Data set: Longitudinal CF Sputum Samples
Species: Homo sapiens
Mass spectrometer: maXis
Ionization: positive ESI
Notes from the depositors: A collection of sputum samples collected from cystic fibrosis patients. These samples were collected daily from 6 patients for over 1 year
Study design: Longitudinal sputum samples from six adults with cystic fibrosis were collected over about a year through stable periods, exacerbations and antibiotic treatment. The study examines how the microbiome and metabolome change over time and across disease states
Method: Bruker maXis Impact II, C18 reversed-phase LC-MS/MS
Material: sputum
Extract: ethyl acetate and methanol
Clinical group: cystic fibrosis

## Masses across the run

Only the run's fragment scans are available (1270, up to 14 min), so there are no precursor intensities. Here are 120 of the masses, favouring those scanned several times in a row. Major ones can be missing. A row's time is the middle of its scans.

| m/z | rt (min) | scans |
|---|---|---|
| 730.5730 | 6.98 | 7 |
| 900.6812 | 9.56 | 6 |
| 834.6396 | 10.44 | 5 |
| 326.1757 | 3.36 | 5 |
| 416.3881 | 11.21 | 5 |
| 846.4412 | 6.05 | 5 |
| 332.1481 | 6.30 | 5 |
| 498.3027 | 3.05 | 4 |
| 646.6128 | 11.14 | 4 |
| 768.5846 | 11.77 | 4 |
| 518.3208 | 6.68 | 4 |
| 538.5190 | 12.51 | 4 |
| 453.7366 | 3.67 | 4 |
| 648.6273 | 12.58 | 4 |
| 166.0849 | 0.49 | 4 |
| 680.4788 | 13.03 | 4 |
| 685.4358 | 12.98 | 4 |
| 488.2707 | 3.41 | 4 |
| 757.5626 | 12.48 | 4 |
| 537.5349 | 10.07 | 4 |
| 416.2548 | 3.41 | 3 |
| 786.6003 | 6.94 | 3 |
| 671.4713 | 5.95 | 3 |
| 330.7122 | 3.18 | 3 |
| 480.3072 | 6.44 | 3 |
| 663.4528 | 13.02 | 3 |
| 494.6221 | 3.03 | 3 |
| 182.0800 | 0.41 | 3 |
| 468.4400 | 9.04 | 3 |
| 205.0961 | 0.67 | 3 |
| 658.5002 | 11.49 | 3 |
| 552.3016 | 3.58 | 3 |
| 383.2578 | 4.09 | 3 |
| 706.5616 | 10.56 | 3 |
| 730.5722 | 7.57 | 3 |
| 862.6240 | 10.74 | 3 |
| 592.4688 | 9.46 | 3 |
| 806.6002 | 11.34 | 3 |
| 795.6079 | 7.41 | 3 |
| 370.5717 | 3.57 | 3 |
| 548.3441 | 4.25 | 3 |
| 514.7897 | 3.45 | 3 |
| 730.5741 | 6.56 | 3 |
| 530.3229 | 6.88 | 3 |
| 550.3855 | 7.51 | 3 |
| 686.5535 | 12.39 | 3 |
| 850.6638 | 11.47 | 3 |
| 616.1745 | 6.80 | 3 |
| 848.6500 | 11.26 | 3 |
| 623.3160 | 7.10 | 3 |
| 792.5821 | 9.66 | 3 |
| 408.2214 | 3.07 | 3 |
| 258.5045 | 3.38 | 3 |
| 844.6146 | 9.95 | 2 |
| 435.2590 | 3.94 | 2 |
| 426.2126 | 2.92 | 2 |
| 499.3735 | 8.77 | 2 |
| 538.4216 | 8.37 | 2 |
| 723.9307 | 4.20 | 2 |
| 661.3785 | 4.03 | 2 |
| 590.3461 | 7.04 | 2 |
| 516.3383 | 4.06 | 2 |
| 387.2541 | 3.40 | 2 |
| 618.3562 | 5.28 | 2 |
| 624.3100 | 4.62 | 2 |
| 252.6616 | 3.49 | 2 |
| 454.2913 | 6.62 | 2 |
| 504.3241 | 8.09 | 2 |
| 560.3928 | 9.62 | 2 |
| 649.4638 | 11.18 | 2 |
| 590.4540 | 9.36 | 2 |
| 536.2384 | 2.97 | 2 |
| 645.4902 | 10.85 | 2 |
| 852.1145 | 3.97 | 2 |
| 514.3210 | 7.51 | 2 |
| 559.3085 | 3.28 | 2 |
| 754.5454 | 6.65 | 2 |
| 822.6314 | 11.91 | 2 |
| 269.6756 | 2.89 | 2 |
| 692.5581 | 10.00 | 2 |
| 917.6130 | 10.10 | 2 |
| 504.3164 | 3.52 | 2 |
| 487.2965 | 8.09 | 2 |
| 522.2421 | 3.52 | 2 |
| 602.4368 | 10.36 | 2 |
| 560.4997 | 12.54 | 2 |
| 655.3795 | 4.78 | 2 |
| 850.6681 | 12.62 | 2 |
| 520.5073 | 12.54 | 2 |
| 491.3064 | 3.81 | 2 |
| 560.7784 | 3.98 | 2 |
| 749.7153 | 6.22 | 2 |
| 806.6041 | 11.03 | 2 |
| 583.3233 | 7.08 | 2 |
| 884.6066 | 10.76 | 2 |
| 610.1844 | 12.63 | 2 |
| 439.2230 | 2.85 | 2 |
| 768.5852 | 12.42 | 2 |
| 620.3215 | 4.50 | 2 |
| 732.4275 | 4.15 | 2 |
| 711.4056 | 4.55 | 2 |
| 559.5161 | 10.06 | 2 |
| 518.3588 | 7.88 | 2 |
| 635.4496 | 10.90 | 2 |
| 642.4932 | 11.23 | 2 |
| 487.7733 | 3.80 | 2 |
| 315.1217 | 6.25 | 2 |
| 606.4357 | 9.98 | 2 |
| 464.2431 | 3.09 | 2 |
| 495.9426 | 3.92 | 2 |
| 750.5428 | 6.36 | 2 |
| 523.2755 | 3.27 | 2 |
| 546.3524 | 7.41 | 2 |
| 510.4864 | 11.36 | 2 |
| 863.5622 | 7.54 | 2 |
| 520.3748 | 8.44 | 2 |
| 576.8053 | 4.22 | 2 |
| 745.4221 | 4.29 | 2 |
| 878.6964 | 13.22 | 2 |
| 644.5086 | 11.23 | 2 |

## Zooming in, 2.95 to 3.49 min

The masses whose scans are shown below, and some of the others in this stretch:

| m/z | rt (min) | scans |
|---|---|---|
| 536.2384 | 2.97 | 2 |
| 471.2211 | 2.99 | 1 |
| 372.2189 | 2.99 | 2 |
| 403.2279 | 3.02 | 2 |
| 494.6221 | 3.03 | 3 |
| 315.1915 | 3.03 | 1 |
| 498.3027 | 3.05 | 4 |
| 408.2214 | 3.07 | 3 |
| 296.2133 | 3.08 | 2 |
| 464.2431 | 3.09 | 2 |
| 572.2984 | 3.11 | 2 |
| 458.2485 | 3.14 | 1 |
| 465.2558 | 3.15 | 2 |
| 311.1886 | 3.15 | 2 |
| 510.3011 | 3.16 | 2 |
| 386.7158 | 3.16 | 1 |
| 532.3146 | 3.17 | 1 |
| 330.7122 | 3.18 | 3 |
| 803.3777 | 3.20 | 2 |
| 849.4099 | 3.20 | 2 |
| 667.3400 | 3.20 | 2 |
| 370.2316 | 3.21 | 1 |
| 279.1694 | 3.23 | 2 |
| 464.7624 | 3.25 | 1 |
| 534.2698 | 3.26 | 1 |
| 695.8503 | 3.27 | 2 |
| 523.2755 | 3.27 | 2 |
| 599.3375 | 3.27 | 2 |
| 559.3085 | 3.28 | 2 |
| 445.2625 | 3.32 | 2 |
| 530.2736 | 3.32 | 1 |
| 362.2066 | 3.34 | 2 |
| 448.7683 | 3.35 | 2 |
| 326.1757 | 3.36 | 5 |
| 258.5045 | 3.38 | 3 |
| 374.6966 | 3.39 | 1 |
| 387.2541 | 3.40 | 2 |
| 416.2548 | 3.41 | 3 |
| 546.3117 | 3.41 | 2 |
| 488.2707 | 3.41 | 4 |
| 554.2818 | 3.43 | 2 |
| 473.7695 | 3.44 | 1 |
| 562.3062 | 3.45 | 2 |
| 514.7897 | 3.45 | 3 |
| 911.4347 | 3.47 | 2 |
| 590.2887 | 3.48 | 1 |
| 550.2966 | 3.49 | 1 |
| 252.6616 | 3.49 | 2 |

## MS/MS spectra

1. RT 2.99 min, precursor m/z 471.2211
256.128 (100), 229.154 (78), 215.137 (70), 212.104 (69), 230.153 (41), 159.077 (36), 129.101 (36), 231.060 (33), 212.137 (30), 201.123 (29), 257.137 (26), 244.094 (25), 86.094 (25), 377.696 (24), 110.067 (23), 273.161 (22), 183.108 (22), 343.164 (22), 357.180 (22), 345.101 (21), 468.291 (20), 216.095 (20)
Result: Tentative formulas, best first: C24H31N4O6+, score 0.18. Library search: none.

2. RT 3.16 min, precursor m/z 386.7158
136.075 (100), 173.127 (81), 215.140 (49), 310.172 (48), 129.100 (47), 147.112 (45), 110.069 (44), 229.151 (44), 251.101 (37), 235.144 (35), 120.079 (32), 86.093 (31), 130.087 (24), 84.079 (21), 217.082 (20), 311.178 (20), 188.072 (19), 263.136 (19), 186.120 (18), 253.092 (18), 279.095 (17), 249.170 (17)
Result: Low-mass fragments fit 136.075 C8H10NO+. Often a marker: 136.075 (tyrosine immonium); isomers are possible. No formula scored well. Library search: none.

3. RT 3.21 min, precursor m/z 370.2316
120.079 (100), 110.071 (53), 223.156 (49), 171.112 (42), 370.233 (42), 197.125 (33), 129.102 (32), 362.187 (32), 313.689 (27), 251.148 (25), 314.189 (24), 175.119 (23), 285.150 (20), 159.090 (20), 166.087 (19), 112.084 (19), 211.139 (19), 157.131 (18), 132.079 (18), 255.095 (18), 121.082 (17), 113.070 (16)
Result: Low-mass fragments fit 132.079 C9H10N+, 129.102 C6H13N2O+, 113.070 C5H9N2O+. No formula scored well. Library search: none.

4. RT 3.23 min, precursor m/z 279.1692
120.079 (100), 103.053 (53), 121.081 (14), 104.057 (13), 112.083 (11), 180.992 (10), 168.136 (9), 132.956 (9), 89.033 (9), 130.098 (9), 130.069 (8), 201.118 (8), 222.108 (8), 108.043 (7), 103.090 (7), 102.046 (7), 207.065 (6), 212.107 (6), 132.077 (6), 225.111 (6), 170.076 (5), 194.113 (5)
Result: C15H23N2O3+; most likely C15H22N2O3 as [M+H]+. No structure assigned. (p = 0.87).
Annotated peaks: 168.136: C10H18NO+; 120.079: C8H10N+; 103.053: C8H7+; 89.033: C2H5N2O2+

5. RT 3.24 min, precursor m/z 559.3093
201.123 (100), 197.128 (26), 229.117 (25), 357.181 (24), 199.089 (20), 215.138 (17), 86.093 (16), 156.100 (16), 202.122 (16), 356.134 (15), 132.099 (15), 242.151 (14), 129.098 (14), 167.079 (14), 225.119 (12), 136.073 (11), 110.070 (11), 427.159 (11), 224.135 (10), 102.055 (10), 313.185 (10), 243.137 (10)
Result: Ion formula probably C24H43N6O9+. This scan alone may not settle the call. (p = 0.65).
Annotated peaks: 243.137: C16H19O2+; 242.151: C16H20NO+; 225.119: C6H17N4O5+; 215.138: C10H19N2O3+; 202.122: C13H16NO+; 201.123: C9H17N2O3+; 197.128: C10H17N2O2+; 167.079: C6H9N5O+•; 156.100: C8H14NO2+; 136.073: C6H8N4+•; 110.070: C5H8N3+; 102.055: C4H8NO2+

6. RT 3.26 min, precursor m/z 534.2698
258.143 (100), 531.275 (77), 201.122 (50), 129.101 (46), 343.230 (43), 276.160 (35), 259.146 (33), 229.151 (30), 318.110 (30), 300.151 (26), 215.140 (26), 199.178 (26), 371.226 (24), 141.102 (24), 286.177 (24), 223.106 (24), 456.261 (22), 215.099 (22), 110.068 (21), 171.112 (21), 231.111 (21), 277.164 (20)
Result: Low-mass fragments fit 141.102 C7H13N2O+. No formula scored well. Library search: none.

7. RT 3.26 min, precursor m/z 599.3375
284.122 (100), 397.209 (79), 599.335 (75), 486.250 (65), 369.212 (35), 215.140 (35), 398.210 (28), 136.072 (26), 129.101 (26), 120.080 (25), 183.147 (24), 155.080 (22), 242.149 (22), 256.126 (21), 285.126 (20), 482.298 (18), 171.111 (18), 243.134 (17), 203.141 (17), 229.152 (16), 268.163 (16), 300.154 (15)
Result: C27H47N6O9+; most likely C27H46N6O9 as [M+H]+. No structure assigned. (p = 0.77).
Annotated peaks: 599.335: C27H47N6O9+ precursor; 486.250: C21H36N5O8+; 397.209: C20H31NO7+•; 300.154: C13H22N3O5+; 284.122: C12H18N3O5+; 268.163: C13H22N3O3+; 256.126: C11H18N3O4+; 242.149: C11H20N3O3+; 215.140: C13H17N3+•; 203.141: C14H19O+; 171.111: C8H15N2O2+; 129.101: C6H13N2O+; 120.080: C8H10N+

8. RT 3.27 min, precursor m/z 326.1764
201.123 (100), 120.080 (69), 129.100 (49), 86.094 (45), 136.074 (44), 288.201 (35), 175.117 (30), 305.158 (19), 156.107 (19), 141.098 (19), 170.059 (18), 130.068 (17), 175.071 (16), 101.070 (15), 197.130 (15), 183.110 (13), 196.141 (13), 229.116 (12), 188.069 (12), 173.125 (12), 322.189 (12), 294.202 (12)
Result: Low-mass fragments fit 120.080 C8H10N+, 101.070 C4H9N2O+. Often a marker: 120.080 (phenylalanine immonium); isomers are possible. No formula scored well. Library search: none.

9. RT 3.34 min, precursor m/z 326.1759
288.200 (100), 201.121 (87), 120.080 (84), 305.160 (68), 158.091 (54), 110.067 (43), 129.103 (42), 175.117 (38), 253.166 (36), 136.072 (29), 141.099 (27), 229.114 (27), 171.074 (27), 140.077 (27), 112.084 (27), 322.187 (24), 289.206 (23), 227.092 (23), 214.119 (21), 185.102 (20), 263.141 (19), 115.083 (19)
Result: Low-mass fragments fit 120.080 C8H10N+. Often a marker: 120.080 (phenylalanine immonium); isomers are possible. No formula scored well. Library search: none.

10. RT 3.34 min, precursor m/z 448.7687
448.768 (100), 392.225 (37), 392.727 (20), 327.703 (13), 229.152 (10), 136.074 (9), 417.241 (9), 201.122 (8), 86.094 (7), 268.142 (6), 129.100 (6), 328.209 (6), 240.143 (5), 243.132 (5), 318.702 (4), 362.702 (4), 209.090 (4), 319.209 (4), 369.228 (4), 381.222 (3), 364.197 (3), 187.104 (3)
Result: No formula scored well. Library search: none.

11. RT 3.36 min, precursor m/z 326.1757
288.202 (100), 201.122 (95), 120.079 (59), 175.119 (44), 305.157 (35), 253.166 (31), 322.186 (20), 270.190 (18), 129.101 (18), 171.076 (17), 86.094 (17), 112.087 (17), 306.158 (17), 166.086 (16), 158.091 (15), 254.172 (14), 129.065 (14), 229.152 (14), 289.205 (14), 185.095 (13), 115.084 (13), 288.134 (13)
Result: Low-mass fragments fit 166.086 C9H12NO2+. No formula scored well. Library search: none.

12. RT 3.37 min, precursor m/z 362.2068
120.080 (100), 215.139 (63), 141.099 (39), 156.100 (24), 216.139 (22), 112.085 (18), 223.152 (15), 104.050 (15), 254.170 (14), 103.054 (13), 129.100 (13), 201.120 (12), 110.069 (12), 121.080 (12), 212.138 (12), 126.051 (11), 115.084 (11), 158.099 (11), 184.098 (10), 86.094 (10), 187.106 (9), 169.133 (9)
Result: C19H28N3O4+; most likely C19H27N3O4 as [M+H]+. No structure assigned. (p = 0.79).
Annotated peaks: 215.139: C10H19N2O3+; 212.138: C10H18N3O2+; 187.106: C8H15N2O3+; 184.098: C12H12N2+•; 169.133: C9H17N2O+; 156.100: C8H14NO2+; 129.100: C6H13N2O+; 120.080: C8H10N+; 104.050: C7H6N+; 103.054: C8H7+
Ranked candidates: 0.14 Phe-Pro-Val, CC(C)C(NC(=O)C1CCCN1C(=O)C(N)Cc1ccccc1)C(=O)O as [M+H]+; 0.07 Phe-Ile-Thr, CCC(C)C(NC(=O)C(N)Cc1ccccc1)C(=O)NC(C(=O)O)C(C)O as [M+H-H2O]+; 0.79 something else

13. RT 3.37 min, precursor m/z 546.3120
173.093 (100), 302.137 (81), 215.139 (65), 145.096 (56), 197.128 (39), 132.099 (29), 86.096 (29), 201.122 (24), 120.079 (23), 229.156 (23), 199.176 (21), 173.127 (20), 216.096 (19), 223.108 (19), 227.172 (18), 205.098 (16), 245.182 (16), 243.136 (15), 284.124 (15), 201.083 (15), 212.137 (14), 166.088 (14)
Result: Low-mass fragments fit 145.096 C6H13N2O2+, 120.079 C8H10N+, 86.096 C5H12N+. Often a marker: 120.079 (phenylalanine immonium), 86.096 (leucine or isoleucine immonium); isomers are possible. No formula scored well. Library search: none.

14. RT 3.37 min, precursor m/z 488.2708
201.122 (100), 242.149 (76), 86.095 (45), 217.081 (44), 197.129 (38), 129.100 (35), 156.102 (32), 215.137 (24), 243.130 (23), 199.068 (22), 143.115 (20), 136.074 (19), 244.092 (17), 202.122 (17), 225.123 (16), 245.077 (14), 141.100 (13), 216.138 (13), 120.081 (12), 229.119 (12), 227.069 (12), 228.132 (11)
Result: C21H38N5O8+; most likely C21H37N5O8 as [M+H]+. No structure assigned. (p = 0.87).
Annotated peaks: 245.077: C12H11N3O3+•; 244.092: C9H14N3O5+; 243.130: C9H17N5O3+•; 242.149: C11H20N3O3+; 228.132: C10H18N3O3+; 227.069: C14H11O3+; 225.123: C11H17N2O3+; 217.081: C8H13N2O5+; 216.138: C14H18NO+; 215.137: C10H19N2O3+; 202.122: C13H16NO+; 201.122: C9H17N2O3+; 141.100: C7H13N2O+; 136.074: C8H10NO+; 120.081: C8H10N+; 86.095: C5H12N+

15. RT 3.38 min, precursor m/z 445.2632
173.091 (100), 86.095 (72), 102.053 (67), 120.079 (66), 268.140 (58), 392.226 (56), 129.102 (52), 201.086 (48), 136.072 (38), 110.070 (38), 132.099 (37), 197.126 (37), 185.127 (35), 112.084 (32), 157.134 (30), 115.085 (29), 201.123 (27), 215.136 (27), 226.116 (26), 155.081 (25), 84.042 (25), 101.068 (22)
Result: C20H37N4O7+; most likely C20H36N4O7 as [M+H]+. No structure assigned. This scan alone may not settle the call. (p = 0.82).
Annotated peaks: 268.140: C13H20N2O4+•; 226.116: C10H16N3O3+; 201.123: C9H17N2O3+; 201.086: C8H13N2O4+; 185.127: C9H17N2O2+; 173.091: C7H13N2O3+; 155.081: C7H11N2O2+; 129.102: C6H13N2O+; 110.070: C5H8N3+

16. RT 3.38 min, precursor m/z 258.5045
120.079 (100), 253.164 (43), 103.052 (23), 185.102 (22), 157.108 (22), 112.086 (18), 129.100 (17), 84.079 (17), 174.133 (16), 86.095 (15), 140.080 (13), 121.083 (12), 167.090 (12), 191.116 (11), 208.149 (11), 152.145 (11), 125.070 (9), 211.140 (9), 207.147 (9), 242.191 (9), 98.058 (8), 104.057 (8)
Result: No formula scored well. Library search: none.

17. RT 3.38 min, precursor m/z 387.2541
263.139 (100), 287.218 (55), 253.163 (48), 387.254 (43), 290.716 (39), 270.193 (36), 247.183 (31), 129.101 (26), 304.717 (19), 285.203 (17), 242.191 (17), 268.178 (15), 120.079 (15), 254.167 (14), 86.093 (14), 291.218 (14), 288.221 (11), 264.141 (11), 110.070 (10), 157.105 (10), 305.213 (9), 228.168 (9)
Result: Low-mass fragments fit 110.070 C5H8N3+. No formula scored well. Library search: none.

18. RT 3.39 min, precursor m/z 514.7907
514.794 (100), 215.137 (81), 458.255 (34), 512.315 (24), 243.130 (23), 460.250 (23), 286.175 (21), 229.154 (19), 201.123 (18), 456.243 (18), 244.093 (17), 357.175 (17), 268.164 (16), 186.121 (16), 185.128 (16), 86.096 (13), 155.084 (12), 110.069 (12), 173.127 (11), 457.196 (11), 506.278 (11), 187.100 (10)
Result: Low-mass fragments fit 155.084 C12H11+, 86.096 C5H12N+. Often a marker: 86.096 (leucine or isoleucine immonium); isomers are possible. No formula scored well. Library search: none.

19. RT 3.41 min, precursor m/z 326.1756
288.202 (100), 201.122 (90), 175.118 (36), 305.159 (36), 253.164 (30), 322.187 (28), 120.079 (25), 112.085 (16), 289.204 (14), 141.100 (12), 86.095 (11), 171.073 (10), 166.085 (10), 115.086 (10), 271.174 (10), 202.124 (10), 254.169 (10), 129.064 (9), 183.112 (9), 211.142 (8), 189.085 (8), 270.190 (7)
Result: Low-mass fragments fit 115.086 C5H11N2O+. No formula scored well. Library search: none.

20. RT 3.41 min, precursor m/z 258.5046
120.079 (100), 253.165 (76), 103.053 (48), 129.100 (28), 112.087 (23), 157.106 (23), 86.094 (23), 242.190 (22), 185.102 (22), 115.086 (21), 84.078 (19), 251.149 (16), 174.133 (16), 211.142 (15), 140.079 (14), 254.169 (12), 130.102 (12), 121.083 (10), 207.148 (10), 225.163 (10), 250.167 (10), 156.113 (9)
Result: No formula scored well. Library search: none.

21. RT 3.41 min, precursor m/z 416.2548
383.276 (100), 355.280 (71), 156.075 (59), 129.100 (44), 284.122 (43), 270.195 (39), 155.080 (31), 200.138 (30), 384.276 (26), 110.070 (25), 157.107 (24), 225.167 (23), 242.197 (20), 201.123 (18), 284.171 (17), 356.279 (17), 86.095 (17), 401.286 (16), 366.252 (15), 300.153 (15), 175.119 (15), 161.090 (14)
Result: Precursor loses C6H10O4 to 270.195. Low-mass fragments fit 161.090 C6H13N2O3+, 157.107 C6H13N4O+, 110.070 C5H8N3+, 86.095 C5H12N+. Often a marker: 110.070 (histidine immonium), 86.095 (leucine or isoleucine immonium); isomers are possible. No formula scored well. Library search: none.

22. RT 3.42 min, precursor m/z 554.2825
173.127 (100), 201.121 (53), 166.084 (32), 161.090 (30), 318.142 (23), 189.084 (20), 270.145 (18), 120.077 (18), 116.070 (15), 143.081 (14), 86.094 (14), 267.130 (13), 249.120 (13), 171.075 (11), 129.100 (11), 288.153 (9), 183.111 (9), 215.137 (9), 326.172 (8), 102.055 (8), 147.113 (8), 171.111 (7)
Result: C25H40N5O9+; most likely C25H39N5O9 as [M+H]+. No structure assigned. (p = 0.85).
Annotated peaks: 318.142: C16H20N3O4+; 288.153: C12H22N3O5+; 215.137: C10H19N2O3+; 183.111: C9H15N2O2+; 173.127: C8H17N2O2+; 171.111: C8H15N2O2+; 171.075: C7H11N2O3+; 166.084: C9H12NO2+; 161.090: C6H13N2O3+; 143.081: C6H11N2O2+; 116.070: C5H10NO2+; 102.055: C4H8NO2+
Ranked candidates for C25H39N5O9 [M+H]+: 0.07 CC(C)CC(NC(=O)C(N)CO)C(=O)NC(CO)C(=O)NC(C(=O)NC(Cc1ccccc1)C(=O)O)C(C)O (in silico); 0.04 CCC(C)C(NC(=O)C(N)CO)C(=O)NC(CO)C(=O)NC(C(=O)NC(Cc1ccccc1)C(=O)O)C(C)O (in silico); 0.89 something else

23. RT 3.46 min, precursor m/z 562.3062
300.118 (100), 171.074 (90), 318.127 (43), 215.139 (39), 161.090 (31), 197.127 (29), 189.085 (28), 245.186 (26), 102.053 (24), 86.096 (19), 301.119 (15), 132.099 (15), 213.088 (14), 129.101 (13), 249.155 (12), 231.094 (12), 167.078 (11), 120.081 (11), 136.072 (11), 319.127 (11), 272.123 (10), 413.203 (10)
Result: C24H44N5O10+; most likely C24H43N5O10 as [M+H]+. No structure assigned. (p = 0.70).
Annotated peaks: 318.127: C12H20N3O7+; 272.123: C11H18N3O5+; 245.186: C15H23N3+•; 231.094: C7H13N5O4+•; 215.139: C13H17N3+•; 213.088: C12H11N3O+•; 197.127: C10H17N2O2+; 189.085: C7H13N2O4+; 171.074: C7H11N2O3+; 129.101: C6H13N2O+; 120.081: C8H10N+; 86.096: C5H12N+

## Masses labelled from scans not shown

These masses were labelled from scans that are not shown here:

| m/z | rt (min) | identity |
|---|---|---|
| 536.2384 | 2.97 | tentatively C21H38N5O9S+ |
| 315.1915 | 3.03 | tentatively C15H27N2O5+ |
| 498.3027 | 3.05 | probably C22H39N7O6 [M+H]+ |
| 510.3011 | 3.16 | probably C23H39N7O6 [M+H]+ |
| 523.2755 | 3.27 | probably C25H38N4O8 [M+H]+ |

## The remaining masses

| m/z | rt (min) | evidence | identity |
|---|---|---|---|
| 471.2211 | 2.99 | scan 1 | unassigned |
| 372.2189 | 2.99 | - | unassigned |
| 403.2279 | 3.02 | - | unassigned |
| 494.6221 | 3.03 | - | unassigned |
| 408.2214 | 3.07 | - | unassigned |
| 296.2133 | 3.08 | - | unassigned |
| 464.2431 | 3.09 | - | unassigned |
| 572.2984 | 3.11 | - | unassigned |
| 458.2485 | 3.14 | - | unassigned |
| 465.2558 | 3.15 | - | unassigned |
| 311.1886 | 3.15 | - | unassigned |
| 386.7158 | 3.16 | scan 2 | unassigned |
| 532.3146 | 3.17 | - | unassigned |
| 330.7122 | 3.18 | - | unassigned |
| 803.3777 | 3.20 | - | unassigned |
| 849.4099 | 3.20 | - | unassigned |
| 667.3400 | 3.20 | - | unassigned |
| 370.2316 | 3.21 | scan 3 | unassigned |
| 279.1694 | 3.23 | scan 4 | probably C15H22N2O3 [M+H]+ |
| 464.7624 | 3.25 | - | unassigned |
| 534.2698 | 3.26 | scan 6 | unassigned |
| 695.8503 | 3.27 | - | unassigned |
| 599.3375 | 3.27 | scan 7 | probably C27H46N6O9 [M+H]+ |
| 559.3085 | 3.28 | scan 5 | tentatively C24H43N6O9+ |
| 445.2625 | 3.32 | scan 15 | probably C20H36N4O7 [M+H]+ |
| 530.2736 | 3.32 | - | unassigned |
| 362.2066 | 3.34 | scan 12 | probably C19H27N3O4 [M+H]+ |
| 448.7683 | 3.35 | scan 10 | unassigned |
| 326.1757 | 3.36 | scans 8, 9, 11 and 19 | unassigned |
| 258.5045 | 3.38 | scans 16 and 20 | unassigned |
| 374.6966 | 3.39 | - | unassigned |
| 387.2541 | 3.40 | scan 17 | unassigned |
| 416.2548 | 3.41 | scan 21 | unassigned |
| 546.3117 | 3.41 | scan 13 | unassigned |
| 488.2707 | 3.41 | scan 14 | probably C21H37N5O8 [M+H]+ |
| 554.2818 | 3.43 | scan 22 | probably C25H39N5O9 [M+H]+ |
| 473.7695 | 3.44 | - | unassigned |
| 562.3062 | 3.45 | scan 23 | probably C24H43N5O10 [M+H]+ |
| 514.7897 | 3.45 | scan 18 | unassigned |
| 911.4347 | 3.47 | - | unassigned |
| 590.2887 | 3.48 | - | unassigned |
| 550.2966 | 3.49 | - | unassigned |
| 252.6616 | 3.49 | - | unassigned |